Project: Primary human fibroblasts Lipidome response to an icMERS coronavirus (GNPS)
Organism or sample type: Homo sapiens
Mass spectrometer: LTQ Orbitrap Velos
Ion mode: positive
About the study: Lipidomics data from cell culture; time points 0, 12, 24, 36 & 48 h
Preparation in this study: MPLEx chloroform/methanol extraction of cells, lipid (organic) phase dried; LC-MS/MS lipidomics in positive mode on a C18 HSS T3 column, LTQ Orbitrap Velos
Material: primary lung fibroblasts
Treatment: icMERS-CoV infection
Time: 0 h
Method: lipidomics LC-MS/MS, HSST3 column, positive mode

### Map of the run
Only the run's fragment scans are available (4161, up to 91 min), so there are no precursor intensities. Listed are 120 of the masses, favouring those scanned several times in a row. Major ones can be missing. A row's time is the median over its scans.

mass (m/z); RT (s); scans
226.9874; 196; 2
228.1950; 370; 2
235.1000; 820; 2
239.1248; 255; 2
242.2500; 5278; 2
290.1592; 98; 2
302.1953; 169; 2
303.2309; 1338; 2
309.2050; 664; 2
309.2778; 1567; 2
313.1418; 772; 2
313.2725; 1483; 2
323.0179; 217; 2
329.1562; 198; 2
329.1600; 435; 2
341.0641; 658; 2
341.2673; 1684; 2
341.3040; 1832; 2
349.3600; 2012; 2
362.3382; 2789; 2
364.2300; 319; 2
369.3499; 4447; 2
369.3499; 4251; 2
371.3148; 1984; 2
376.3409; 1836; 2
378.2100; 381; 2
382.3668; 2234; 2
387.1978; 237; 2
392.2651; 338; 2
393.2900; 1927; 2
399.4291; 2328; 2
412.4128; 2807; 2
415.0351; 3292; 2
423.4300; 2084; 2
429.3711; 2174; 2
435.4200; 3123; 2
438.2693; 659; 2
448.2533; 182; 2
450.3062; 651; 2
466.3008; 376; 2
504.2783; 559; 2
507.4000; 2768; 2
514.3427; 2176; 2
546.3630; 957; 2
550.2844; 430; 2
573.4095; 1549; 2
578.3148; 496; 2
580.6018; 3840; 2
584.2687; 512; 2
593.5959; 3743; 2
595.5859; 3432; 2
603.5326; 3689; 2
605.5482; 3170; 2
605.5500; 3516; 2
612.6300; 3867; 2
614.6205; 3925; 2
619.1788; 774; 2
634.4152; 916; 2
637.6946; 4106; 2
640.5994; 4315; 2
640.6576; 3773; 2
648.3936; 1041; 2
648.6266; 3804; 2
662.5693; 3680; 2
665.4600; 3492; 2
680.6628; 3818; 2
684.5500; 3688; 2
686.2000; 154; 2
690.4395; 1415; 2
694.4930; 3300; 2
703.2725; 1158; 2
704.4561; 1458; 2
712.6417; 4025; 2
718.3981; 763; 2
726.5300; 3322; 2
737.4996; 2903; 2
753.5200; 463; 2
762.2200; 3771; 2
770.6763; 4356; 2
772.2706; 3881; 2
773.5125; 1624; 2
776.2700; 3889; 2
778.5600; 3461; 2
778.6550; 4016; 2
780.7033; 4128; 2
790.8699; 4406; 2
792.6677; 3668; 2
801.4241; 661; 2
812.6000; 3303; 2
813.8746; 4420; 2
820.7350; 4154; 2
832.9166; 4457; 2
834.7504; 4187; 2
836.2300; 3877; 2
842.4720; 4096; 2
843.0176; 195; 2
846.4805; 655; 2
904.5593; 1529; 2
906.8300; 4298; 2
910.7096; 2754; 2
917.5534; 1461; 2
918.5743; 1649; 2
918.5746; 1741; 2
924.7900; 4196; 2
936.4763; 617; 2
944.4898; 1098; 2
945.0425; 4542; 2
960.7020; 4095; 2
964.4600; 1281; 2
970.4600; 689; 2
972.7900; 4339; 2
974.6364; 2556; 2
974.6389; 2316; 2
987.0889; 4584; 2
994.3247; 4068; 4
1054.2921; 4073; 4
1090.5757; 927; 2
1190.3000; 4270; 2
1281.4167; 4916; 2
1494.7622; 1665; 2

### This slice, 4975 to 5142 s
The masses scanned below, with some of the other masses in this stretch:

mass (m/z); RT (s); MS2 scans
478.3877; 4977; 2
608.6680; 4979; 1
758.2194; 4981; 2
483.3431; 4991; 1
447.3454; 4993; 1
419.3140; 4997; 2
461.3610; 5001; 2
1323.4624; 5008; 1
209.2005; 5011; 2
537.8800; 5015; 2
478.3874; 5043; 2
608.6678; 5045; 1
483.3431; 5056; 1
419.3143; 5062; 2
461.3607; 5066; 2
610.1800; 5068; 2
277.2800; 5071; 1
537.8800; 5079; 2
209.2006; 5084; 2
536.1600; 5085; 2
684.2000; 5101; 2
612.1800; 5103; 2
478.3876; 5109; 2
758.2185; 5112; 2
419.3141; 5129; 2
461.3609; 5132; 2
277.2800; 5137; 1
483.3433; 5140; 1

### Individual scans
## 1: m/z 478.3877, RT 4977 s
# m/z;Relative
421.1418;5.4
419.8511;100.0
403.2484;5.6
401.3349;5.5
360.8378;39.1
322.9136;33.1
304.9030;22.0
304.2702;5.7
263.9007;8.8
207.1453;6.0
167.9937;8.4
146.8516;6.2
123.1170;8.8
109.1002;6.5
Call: Tentative composition C29H52NO4+. This scan alone may not settle the call. Much of the strong signal is not assigned to this ion.

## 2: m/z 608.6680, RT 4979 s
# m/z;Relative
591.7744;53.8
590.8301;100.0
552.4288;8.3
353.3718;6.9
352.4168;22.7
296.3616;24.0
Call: Likely inorganic or metal-containing ion. Estimated probability 0.80.

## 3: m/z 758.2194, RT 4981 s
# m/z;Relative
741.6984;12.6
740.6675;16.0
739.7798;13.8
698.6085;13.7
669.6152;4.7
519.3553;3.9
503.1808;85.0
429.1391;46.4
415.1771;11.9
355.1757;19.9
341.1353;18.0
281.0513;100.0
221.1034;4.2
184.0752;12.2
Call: Likely siloxane background ion. This scan alone may not settle the call. Estimated probability 0.93.

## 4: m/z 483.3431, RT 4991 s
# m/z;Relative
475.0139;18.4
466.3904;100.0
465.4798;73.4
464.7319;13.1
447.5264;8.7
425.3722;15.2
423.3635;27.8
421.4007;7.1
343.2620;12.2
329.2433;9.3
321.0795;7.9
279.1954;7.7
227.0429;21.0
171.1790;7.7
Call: Tentative composition C29H48NaO4+. Another ion of the same compound would help confirm this.

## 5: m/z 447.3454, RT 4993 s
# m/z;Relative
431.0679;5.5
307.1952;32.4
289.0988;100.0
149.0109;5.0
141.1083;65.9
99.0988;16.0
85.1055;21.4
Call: Tentative composition C28H47O4+. This scan alone may not settle the call. Much of the strong signal is not assigned to this ion.

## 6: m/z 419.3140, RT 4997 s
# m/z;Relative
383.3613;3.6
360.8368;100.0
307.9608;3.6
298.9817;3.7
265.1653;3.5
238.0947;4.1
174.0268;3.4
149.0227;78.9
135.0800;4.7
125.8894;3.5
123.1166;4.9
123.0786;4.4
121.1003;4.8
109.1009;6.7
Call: C26H43O4+; most likely C26H42O4 as [M+H]+. No structure assigned.

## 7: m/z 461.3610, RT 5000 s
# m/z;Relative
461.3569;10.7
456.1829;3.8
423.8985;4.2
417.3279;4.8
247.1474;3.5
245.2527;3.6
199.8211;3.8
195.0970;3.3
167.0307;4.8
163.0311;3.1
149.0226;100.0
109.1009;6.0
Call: C29H49O4+; most likely C29H48O4 as [M+H]+. No structure assigned. This scan alone may not settle the call. Estimated probability 0.91.
Ranked candidates for C29H48O4 [M+H]+: 1-O-decyl 2-O-undecyl benzene-1,2-dicarboxylate, CCCCCCCCCCCOC(=O)c1ccccc1C(=O)OCCCCCCCCCC, p=0.21 | 2-henicosoxycarbonylbenzoic acid, CCCCCCCCCCCCCCCCCCCCCOC(=O)c1ccccc1C(=O)O, p=0.10 | not listed, p=0.69
Peaks: 461.3569 = C29H49O4+ precursor | 149.0226 = C8H5O3+ | 109.1009 = C8H13+

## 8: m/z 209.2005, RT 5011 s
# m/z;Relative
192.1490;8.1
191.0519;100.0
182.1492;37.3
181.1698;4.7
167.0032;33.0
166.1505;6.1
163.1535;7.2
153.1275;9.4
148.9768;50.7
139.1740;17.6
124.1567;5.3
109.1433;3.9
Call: Ion formula C13H25N2+; adduct and structure open. This scan alone may not settle the call. Much of the strong signal is not assigned to this ion.

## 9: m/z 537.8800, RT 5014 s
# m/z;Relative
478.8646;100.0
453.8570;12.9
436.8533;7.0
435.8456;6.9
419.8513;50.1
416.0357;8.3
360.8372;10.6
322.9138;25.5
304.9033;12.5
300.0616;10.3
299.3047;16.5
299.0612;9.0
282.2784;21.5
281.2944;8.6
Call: Likely inorganic or metal-containing ion. Estimated probability 0.80.

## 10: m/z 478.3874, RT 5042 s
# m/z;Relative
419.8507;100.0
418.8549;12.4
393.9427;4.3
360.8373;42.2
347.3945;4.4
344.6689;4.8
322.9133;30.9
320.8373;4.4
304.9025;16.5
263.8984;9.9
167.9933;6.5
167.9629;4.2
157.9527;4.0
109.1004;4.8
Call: Tentative composition C29H52NO4+. This scan alone may not settle the call. Much of the strong signal is not assigned to this ion.

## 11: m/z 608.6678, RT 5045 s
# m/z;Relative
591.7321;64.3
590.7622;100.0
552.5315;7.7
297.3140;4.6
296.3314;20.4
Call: Tentative composition C41H86NO+.

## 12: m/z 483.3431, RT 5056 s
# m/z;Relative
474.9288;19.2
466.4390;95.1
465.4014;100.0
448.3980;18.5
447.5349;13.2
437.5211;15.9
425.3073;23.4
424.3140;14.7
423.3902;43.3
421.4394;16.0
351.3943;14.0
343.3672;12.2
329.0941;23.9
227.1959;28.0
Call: Tentative composition C29H48NaO4+. Another ion of the same compound would help confirm this.

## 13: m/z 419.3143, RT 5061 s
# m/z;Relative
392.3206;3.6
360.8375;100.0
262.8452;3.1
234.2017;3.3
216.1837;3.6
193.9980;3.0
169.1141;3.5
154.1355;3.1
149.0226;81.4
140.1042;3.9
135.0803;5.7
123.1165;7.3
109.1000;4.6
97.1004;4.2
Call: C26H43O4+; most likely C26H42O4 as [M+H]+. No structure assigned.

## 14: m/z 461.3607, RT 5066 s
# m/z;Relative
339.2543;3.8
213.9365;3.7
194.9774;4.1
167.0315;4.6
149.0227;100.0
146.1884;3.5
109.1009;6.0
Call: C29H49O4+; most likely C29H48O4 as [M+H]+. No structure assigned. Estimated probability 0.96.
Ranked candidates for C29H48O4 [M+H]+: 1-O-decyl 2-O-undecyl benzene-1,2-dicarboxylate, CCCCCCCCCCCOC(=O)c1ccccc1C(=O)OCCCCCCCCCC, p=0.25 | CCCCCCCCCCCCCCOC(=O)c1ccccc1C(=O)OC(C(C)C)C(C)C, p=0.04 | 2-O-heptan-2-yl 1-O-tetradecyl benzene-1,2-dicarboxylate, CCCCCCCCCCCCCCOC(=O)c1ccccc1C(=O)OC(C)CCCCC, p=0.03 | 1-O-decyl 2-O-(9-methyldecyl) benzene-1,2-dicarboxylate, CCCCCCCCCCOC(=O)c1ccccc1C(=O)OCCCCCCCCC(C)C, p=0.03 | not listed, p=0.65
Peaks: 149.0227 = C8H5O3+ | 109.1009 = C8H13+

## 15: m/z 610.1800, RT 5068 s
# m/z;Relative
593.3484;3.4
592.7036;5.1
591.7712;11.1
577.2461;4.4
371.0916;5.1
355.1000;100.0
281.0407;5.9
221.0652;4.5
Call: Likely siloxane background ion. This scan alone may not settle the call. Estimated probability 0.93.

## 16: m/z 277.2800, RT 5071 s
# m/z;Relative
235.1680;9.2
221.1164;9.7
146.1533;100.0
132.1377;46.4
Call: No confident match or formula.

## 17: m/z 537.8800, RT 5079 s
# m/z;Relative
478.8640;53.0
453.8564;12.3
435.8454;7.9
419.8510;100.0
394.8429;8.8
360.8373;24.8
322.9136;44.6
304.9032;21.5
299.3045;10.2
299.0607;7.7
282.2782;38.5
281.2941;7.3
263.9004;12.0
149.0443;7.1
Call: Likely inorganic or metal-containing ion. Estimated probability 0.80.

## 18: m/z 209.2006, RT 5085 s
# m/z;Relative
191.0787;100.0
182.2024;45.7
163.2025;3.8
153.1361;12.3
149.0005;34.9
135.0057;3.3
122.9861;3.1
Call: Ion formula C13H25N2+; adduct and structure open. This scan alone may not settle the call. Much of the strong signal is not assigned to this ion.

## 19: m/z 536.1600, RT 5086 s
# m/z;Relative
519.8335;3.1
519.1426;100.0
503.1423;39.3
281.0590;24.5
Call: Likely siloxane background ion. This scan alone may not settle the call. Estimated probability 0.93.

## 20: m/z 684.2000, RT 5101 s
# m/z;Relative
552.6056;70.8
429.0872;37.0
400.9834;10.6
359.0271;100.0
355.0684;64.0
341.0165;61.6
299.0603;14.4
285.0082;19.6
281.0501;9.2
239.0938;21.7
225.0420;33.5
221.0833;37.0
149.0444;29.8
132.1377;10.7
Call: Likely siloxane background ion. Estimated probability 0.95.

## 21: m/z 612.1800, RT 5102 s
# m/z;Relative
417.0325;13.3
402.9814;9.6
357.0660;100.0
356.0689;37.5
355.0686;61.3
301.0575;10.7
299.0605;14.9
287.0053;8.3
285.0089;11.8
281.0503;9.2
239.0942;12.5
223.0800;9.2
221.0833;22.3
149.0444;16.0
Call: Likely siloxane background ion. This scan alone may not settle the call. Estimated probability 0.89.

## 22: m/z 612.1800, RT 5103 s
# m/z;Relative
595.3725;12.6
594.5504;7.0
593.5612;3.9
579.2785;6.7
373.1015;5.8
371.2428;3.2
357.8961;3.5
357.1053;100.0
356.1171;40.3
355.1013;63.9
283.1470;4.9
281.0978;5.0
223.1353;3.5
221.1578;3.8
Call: Likely siloxane background ion. This scan alone may not settle the call. Estimated probability 0.90.

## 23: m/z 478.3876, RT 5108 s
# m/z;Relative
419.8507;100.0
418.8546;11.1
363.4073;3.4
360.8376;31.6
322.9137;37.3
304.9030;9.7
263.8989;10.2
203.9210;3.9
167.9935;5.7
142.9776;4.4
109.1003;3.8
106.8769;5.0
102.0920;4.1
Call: Tentative composition C29H52NO4+. This scan alone may not settle the call. Much of the strong signal is not assigned to this ion.

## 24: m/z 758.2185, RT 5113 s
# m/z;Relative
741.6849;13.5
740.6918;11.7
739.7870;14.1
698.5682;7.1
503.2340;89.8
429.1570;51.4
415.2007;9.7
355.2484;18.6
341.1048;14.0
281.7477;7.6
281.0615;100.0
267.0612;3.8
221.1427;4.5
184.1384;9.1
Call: Likely siloxane background ion. This scan alone may not settle the call. Estimated probability 0.93.

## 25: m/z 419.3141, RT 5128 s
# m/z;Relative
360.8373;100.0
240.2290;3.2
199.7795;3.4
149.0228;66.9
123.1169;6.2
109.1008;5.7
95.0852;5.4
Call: C26H43O4+; most likely C26H42O4 as [M+H]+. No structure assigned.

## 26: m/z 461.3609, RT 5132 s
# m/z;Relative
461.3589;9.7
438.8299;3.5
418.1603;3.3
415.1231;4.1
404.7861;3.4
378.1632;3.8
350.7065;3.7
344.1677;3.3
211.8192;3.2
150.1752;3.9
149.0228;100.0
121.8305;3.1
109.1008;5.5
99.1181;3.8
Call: C29H49O4+; most likely C29H48O4 as [M+H]+. No structure assigned. Estimated probability 0.84. Class: Benzene and substituted derivatives. This scan alone may not settle the call.
Ranked candidates for C29H48O4 [M+H]+: 1-O-decyl 2-O-undecyl benzene-1,2-dicarboxylate, CCCCCCCCCCCOC(=O)c1ccccc1C(=O)OCCCCCCCCCC, p=0.13 | 2-henicosoxycarbonylbenzoic acid, CCCCCCCCCCCCCCCCCCCCCOC(=O)c1ccccc1C(=O)O, p=0.08 | not listed, p=0.79
Peaks: 461.3589 = C29H49O4+ precursor | 149.0228 = C8H5O3+ | 109.1008 = C8H13+

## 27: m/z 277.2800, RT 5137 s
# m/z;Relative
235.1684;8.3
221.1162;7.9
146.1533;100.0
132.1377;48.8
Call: Unknown.

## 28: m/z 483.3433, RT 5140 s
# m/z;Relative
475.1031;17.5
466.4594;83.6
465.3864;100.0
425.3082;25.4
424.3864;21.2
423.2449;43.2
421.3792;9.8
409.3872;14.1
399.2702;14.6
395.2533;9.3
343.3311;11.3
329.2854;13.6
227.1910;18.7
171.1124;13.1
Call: Tentative composition C29H48NaO4+. Another ion of the same compound would help confirm this.

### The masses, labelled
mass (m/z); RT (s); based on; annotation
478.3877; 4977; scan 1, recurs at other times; tentatively C29H52NO4+ (the spectrum may be mixed) (perhaps background, or a peak's tail)
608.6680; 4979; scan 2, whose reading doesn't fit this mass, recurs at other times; unassigned (perhaps background, or a peak's tail)
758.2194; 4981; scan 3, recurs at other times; probably a siloxane background ion (perhaps background, or a peak's tail)
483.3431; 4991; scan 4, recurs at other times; tentatively C29H48NaO4+ (perhaps background, or a peak's tail)
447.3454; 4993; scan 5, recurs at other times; tentatively C28H47O4+ (the spectrum may be mixed) (perhaps background, or a peak's tail)
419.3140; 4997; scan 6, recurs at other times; probably C26H42O4 [M+H]+ (perhaps background, or a peak's tail)
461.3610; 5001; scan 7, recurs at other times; probably C29H48O4 [M+H]+ (perhaps background, or a peak's tail)
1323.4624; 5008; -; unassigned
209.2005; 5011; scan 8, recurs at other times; probably C13H25N2+ (the spectrum may be mixed) (perhaps background, or a peak's tail)
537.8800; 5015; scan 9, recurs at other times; probably an inorganic or metal-containing ion (perhaps background, or a peak's tail)
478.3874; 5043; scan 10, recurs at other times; tentatively C29H52NO4+ (the spectrum may be mixed) (perhaps background, or a peak's tail)
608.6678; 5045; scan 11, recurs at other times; tentatively C41H86NO+ (perhaps background, or a peak's tail)
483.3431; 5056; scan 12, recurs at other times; tentatively C29H48NaO4+ (perhaps background, or a peak's tail)
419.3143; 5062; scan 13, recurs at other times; probably C26H42O4 [M+H]+ (perhaps background, or a peak's tail)
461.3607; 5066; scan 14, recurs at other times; probably C29H48O4 [M+H]+ (perhaps background, or a peak's tail)
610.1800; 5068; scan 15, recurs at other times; probably a siloxane background ion (perhaps background, or a peak's tail)
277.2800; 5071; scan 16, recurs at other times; unassigned (perhaps background, or a peak's tail)
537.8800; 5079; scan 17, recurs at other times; probably an inorganic or metal-containing ion (perhaps background, or a peak's tail)
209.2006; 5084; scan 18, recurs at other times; probably C13H25N2+ (the spectrum may be mixed) (perhaps background, or a peak's tail)
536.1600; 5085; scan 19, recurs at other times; probably a siloxane background ion (perhaps background, or a peak's tail)
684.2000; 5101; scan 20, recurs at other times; probably a siloxane background ion (perhaps background, or a peak's tail)
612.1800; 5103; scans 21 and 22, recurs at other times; probably a siloxane background ion (perhaps background, or a peak's tail)
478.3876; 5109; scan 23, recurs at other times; tentatively C29H52NO4+ (the spectrum may be mixed) (perhaps background, or a peak's tail)
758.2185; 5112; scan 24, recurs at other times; probably a siloxane background ion (perhaps background, or a peak's tail)
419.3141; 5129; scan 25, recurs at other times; probably C26H42O4 [M+H]+ (perhaps background, or a peak's tail)
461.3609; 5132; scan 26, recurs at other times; probably C29H48O4 [M+H]+ (perhaps background, or a peak's tail)
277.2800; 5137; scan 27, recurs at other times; unassigned (perhaps background, or a peak's tail)
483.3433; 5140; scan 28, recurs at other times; tentatively C29H48NaO4+ (perhaps background, or a peak's tail)